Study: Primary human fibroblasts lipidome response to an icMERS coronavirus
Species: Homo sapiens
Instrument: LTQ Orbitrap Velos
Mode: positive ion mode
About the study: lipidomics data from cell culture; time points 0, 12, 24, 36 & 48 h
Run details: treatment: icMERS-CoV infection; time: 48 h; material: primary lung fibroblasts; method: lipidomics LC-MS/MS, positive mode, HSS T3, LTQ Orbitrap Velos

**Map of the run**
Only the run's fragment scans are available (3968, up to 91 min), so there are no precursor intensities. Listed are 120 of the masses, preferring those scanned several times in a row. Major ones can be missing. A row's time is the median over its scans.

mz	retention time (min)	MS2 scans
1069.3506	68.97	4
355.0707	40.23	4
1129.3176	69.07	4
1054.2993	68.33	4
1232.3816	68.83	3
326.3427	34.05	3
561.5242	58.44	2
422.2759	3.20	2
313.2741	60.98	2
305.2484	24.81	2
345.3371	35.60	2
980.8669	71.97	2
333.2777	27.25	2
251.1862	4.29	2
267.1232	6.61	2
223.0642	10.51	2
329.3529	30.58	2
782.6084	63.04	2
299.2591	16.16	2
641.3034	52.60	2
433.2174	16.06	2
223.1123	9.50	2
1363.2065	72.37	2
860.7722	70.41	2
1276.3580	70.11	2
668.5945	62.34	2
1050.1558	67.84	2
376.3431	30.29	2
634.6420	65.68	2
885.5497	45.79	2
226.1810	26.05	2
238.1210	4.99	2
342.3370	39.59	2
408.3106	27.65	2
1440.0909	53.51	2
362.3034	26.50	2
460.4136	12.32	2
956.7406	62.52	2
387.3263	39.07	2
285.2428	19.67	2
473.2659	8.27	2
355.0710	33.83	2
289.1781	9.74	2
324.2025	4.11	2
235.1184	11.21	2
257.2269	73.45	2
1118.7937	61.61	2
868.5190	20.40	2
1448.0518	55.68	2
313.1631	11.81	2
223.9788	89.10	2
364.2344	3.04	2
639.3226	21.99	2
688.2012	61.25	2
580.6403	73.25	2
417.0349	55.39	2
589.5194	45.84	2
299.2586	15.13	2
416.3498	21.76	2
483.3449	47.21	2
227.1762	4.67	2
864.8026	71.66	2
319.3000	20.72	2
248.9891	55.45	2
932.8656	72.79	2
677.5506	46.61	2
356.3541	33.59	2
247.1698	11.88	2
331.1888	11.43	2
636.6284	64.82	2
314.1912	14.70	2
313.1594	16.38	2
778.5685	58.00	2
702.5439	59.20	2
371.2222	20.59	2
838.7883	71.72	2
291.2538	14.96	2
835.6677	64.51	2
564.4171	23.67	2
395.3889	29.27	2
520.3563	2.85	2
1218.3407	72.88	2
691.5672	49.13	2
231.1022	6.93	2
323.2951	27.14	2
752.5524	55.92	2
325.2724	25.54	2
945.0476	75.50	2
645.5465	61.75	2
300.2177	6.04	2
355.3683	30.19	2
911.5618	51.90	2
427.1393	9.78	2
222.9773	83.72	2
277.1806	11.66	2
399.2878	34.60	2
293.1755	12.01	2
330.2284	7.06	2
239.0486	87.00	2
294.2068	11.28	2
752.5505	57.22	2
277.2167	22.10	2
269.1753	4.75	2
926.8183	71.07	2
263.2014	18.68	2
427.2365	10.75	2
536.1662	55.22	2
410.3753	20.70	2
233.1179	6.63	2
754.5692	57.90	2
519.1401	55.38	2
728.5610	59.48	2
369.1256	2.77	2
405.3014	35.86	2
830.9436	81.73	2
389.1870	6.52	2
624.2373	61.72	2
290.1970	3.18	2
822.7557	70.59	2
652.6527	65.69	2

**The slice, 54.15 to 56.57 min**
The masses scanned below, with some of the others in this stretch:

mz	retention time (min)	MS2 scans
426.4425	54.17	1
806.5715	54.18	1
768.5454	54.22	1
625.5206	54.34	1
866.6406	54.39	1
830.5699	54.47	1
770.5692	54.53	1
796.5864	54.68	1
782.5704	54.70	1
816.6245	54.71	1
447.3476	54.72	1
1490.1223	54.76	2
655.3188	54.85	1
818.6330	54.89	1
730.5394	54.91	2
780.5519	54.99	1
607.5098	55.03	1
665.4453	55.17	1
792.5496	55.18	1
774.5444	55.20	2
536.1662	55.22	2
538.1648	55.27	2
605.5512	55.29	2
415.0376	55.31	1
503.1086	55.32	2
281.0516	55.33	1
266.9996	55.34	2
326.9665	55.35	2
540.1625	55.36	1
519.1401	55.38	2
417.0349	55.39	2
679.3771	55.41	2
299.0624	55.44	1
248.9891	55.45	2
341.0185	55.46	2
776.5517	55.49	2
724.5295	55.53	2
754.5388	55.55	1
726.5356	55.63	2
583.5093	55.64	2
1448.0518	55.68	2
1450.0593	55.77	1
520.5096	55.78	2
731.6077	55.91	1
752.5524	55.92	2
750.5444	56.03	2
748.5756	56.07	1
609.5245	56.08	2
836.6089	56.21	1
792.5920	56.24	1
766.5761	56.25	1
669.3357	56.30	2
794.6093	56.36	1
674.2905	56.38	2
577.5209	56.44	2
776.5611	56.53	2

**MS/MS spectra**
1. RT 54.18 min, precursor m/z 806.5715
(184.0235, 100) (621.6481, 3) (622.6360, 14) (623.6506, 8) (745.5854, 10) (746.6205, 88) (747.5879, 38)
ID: Tentative composition C46H81NO8P+. A better scan would help confirm this. Some main peaks are unassigned, so the spectrum may be mixed.

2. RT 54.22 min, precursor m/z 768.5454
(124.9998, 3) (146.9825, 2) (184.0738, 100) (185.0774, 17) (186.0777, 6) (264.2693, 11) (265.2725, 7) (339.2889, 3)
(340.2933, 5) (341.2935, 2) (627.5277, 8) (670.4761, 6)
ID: Tentative composition C43H77NO8P+. The selected precursor is its M+2 isotope peak.

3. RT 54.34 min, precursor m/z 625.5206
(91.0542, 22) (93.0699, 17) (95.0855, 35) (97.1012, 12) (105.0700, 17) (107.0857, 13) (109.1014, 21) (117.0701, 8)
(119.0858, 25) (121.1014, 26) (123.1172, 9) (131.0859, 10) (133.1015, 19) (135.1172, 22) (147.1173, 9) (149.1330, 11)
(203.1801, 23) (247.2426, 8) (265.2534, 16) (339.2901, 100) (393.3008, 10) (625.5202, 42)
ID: C41H69O4+; most likely C41H70O5 as [M+H-H2O]+. No structure assigned.
Peak assignments: 625.5202 C41H69O4+ precursor | 393.3008 C24H41O4+ | 339.2901 C21H39O3+ | 265.2534 C18H33O+ | 247.2426 C18H31+ | 203.1801 C15H23+ | 149.1330 C11H17+ | 147.1173 C11H15+ | 135.1172 C10H15+ | 133.1015 C10H13+ | 131.0859 C10H11+ | 123.1172 C9H15+ | 121.1014 C9H13+ | 119.0858 C9H11+ | 117.0701 C9H9+ | 109.1014 C8H13+ | 107.0857 C8H11+ | 105.0700 C8H9+ | 97.1012 C7H13+ | 95.0855 C7H11+ | 93.0699 C7H9+ | 91.0542 C7H7+

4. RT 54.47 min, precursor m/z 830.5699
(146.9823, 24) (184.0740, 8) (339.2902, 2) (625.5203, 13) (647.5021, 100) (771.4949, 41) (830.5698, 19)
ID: C46H82NNaO8P+; most likely C46H82NO8P as [M+Na]+. No structure assigned. Likely class: Glycerophospholipids.
Peak assignments: 830.5698 C46H82NNaO8P+ precursor | 771.4949 C43H73NaO8P+ (loss of C3H9N) | 146.9823 C2H5NaO4P+

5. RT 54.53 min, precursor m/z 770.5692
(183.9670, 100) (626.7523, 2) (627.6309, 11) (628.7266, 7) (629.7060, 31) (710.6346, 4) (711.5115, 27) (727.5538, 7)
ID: Tentative composition C43H81NO8P+. Some main peaks are unassigned, so the spectrum may be mixed.

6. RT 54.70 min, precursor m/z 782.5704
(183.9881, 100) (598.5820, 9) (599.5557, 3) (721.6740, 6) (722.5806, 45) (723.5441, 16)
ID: Tentative composition C44H81NO8P+. A better scan would help confirm this.

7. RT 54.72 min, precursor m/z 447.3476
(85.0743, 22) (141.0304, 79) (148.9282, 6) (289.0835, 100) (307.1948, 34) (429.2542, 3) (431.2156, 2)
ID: Tentative composition C28H47O4+. Some main peaks are unassigned, so the spectrum may be mixed.

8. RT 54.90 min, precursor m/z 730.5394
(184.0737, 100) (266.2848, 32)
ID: C40H77NO8P+; most likely C40H76NO8P as [M+H]+. No structure assigned. Likely class: Glycerophospholipids.
Peak assignments: 266.2848 C18H36N+ | 184.0737 C5H15NO4P+

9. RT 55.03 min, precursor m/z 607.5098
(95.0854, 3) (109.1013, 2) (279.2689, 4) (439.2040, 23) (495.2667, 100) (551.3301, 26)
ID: Tentative composition C41H67O3+. This ion alone may not settle the call. Some main peaks are unassigned, so the spectrum may be mixed.

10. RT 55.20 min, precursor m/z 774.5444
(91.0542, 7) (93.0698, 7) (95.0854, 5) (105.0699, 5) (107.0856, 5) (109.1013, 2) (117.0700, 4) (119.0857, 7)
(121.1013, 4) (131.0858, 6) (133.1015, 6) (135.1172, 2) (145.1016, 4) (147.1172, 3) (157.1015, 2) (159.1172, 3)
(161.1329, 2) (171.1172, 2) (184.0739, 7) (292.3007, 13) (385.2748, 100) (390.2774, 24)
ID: [M+H]+ of PE O-40:8, C45H76NO7P; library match, given at the level the spectrum supports.
Peak assignments: 390.2774 C20H41NO4P+ | 385.2748 C25H37O3+ | 292.3007 C20H38N+ | 184.0739 C5H15NO4P+ | 171.1172 C13H15+ | 161.1329 C12H17+ | 159.1172 C12H15+ | 147.1172 C11H15+ | 145.1016 C11H13+ | 135.1172 C10H15+ | 133.1015 C10H13+ | 131.0858 C10H11+ | 121.1013 C9H13+ | 119.0857 C9H11+ | 117.0700 C9H9+ | 107.0856 C8H11+ | 105.0699 C8H9+ | 95.0854 C7H11+ | 93.0698 C7H9+ | 91.0542 C7H7+

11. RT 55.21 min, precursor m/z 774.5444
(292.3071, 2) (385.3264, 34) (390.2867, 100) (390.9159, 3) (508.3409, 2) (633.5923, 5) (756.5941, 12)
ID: Composition C45H77NO7P+; not identified further. A better scan would help confirm this.

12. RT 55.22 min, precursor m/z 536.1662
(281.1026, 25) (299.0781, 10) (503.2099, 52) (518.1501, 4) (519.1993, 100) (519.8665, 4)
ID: Reads as siloxane background ion. A better scan would help confirm this.

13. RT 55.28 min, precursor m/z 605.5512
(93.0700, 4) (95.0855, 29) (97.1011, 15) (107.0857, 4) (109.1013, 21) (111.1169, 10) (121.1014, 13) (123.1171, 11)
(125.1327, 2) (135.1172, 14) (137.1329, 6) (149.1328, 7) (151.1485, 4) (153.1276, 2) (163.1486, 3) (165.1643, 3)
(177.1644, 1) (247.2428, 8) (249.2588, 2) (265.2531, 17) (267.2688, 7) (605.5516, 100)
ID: C39H73O4+; most likely C39H74O5 as [M+H-H2O]+. No structure assigned. Likely class: Glycerolipids.
Peak assignments: 605.5516 C39H73O4+ precursor | 267.2688 C18H35O+ | 265.2531 C18H33O+ | 249.2588 C18H33+ | 247.2428 C18H31+ | 177.1644 C13H21+ | 165.1643 C12H21+ | 163.1486 C12H19+ | 153.1276 C10H17O+ | 151.1485 C11H19+ | 149.1328 C11H17+ | 137.1329 C10H17+ | 135.1172 C10H15+ | 125.1327 C9H17+ | 123.1171 C9H15+ | 121.1014 C9H13+ | 111.1169 C8H15+ | 109.1013 C8H13+ | 107.0857 C8H11+ | 97.1011 C7H13+ | 95.0855 C7H11+ | 93.0700 C7H9+

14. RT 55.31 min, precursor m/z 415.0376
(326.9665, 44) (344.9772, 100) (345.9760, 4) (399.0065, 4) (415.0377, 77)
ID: Reads as inorganic or metal-containing ion.

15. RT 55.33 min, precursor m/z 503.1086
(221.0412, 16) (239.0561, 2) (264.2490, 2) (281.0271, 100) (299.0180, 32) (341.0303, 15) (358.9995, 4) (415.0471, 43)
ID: Reads as siloxane background ion. A better scan would help confirm this.

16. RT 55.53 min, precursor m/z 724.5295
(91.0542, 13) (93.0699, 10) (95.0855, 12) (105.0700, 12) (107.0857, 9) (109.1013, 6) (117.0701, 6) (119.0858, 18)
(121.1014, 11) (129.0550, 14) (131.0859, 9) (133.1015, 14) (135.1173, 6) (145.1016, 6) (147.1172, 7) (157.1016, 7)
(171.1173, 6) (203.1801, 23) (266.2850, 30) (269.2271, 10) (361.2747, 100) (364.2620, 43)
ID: Composition C41H75NO7P+; not identified further.
Peak assignments: 364.2620 C18H39NO4P+ | 361.2747 C23H37O3+ | 269.2271 C20H29+ | 266.2850 C18H36N+ | 203.1801 C15H23+ | 171.1173 C13H15+ | 157.1016 C12H13+ | 147.1172 C11H15+ | 145.1016 C11H13+ | 135.1173 C10H15+ | 133.1015 C10H13+ | 131.0859 C10H11+ | 129.0550 C6H9O3+ | 121.1014 C9H13+ | 119.0858 C9H11+ | 117.0701 C9H9+ | 109.1013 C8H13+ | 107.0857 C8H11+ | 105.0700 C8H9+ | 95.0855 C7H11+ | 93.0699 C7H9+ | 91.0542 C7H7+

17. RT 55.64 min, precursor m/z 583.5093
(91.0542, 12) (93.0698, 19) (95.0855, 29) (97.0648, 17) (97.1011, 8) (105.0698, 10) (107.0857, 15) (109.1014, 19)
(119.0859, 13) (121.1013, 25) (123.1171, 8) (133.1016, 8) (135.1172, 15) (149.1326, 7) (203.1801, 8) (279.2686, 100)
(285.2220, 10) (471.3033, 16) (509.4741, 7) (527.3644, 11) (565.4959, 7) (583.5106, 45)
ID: Tentative composition C39H67O3+.
Peak assignments: 583.5106 C39H67O3+ precursor | 509.4741 C36H61O+ (loss of C3H6O2) | 285.2220 C20H29O+ | 279.2686 C19H35O+ | 203.1801 C15H23+ | 149.1326 C11H17+ | 135.1172 C10H15+ | 133.1016 C10H13+ | 123.1171 C9H15+ | 121.1013 C9H13+ | 119.0859 C9H11+ | 109.1014 C8H13+ | 107.0857 C8H11+ | 105.0698 C8H9+ | 97.1011 C7H13+ | 97.0648 C6H9O+ | 95.0855 C7H11+ | 93.0698 C7H9+ | 91.0542 C7H7+

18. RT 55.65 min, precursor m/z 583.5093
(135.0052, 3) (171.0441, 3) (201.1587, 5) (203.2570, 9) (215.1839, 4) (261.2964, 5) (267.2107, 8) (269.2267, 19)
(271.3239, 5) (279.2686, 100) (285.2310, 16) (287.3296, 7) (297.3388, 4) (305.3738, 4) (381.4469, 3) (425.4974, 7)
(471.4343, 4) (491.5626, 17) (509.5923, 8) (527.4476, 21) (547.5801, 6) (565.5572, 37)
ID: Tentative composition C39H67O3+.
Peak assignments: 527.4476 C35H59O3+ (loss of C4H8) | 279.2686 C19H35O+ | 269.2267 C20H29+ | 267.2107 C20H27+

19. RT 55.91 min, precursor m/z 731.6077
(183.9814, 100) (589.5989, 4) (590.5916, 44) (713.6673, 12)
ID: Tentative composition C41H84N2O6P+. Some main peaks are unassigned, so the spectrum may be mixed.

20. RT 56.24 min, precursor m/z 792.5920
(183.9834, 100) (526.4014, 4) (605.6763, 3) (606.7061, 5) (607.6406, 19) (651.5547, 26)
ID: Tentative composition C46H83NO7P+. Some main peaks are unassigned, so the spectrum may be mixed.

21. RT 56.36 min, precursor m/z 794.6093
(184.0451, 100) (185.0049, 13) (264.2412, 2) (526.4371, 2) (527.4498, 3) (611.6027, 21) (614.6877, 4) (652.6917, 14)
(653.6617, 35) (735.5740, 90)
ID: Composition C46H85NO7P+; not identified further. A better scan would help confirm this.

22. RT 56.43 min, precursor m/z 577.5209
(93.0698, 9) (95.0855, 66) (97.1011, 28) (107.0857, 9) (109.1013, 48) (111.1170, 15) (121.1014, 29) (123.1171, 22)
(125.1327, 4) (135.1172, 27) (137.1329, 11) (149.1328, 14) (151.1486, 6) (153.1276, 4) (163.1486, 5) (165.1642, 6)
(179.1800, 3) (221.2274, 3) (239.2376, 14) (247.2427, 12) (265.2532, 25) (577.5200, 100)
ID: Composition C37H69O4+; not identified further. Likely class: Glycerolipids.
Peak assignments: 577.5200 C37H69O4+ precursor | 265.2532 C18H33O+ | 247.2427 C18H31+ | 239.2376 C16H31O+ | 221.2274 C16H29+ | 165.1642 C12H21+ | 163.1486 C12H19+ | 153.1276 C10H17O+ | 151.1486 C11H19+ | 149.1328 C11H17+ | 137.1329 C10H17+ | 135.1172 C10H15+ | 125.1327 C9H17+ | 123.1171 C9H15+ | 121.1014 C9H13+ | 111.1170 C8H15+ | 109.1013 C8H13+ | 107.0857 C8H11+ | 97.1011 C7H13+ | 95.0855 C7H11+ | 93.0698 C7H9+

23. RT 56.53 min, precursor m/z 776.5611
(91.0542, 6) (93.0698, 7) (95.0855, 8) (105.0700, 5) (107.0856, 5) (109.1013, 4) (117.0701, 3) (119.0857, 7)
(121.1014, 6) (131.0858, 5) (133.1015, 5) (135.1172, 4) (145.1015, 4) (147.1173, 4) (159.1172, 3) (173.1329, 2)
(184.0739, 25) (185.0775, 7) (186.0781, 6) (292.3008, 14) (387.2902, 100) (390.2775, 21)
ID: Composition C45H79NO7P+; not identified further. Likely class: Glycerophospholipids.
Peak assignments: 390.2775 C20H41NO4P+ | 387.2902 C25H39O3+ | 292.3008 C20H38N+ | 184.0739 C5H15NO4P+ | 135.1172 C10H15+ | 133.1015 C10H13+ | 131.0858 C10H11+ | 121.1014 C9H13+ | 119.0857 C9H11+ | 107.0856 C8H11+ | 105.0700 C8H9+ | 95.0855 C7H11+ | 93.0698 C7H9+ | 91.0542 C7H7+

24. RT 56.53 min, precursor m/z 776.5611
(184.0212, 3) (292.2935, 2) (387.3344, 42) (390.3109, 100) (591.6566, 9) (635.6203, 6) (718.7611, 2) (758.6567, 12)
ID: Composition C45H79NO7P+; not identified further. A better scan would help confirm this.

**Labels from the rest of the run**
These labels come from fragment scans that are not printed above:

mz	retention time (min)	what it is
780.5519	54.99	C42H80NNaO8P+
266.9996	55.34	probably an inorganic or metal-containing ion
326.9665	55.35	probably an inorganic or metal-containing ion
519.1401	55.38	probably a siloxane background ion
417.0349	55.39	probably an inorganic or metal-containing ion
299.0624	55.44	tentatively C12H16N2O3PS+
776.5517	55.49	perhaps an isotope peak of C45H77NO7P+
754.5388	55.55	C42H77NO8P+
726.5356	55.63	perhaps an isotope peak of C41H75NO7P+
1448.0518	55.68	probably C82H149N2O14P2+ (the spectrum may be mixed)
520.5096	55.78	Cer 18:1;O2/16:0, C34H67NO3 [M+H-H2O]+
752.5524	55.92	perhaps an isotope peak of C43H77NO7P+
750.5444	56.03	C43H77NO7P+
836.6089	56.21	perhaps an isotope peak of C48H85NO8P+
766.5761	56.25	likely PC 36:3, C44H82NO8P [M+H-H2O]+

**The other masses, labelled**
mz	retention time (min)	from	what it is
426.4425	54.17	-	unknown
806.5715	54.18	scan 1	tentatively C46H81NO8P+ (the spectrum may be mixed)
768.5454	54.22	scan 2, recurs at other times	perhaps an isotope peak of C43H77NO8P+ (perhaps background, or a peak's tail)
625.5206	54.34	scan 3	probably C41H70O5 [M+H-H2O]+
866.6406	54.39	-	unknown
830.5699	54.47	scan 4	probably C46H82NO8P [M+Na]+
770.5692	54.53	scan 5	tentatively C43H81NO8P+ (the spectrum may be mixed)
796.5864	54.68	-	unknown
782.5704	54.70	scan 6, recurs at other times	tentatively C44H81NO8P+ (perhaps background, or a peak's tail)
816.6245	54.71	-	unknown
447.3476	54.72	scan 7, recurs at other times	tentatively C28H47O4+ (the spectrum may be mixed) (perhaps background, or a peak's tail)
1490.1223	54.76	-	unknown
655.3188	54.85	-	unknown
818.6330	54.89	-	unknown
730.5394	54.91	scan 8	probably C40H76NO8P [M+H]+
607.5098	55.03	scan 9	tentatively C41H67O3+ (the spectrum may be mixed)
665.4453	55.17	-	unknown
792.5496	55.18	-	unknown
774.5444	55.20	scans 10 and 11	putatively PE O-40:8, C45H76NO7P [M+H]+
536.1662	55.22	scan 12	probably a siloxane background ion
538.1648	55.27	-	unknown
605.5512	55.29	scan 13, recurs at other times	probably C39H74O5 [M+H-H2O]+ (perhaps background, or a peak's tail)
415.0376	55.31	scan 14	probably an inorganic or metal-containing ion
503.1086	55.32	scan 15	probably a siloxane background ion
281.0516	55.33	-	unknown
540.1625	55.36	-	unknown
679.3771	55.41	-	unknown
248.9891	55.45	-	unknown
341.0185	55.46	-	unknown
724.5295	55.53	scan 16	C41H75NO7P+
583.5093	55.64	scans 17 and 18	tentatively C39H67O3+
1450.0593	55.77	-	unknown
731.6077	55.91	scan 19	tentatively C41H84N2O6P+ (the spectrum may be mixed)
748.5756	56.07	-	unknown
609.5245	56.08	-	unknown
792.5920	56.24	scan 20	tentatively C46H83NO7P+ (the spectrum may be mixed)
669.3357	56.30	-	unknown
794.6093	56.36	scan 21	probably C46H85NO7P+
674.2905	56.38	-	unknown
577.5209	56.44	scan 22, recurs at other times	C37H69O4+ (perhaps background, or a peak's tail)
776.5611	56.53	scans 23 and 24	C45H79NO7P+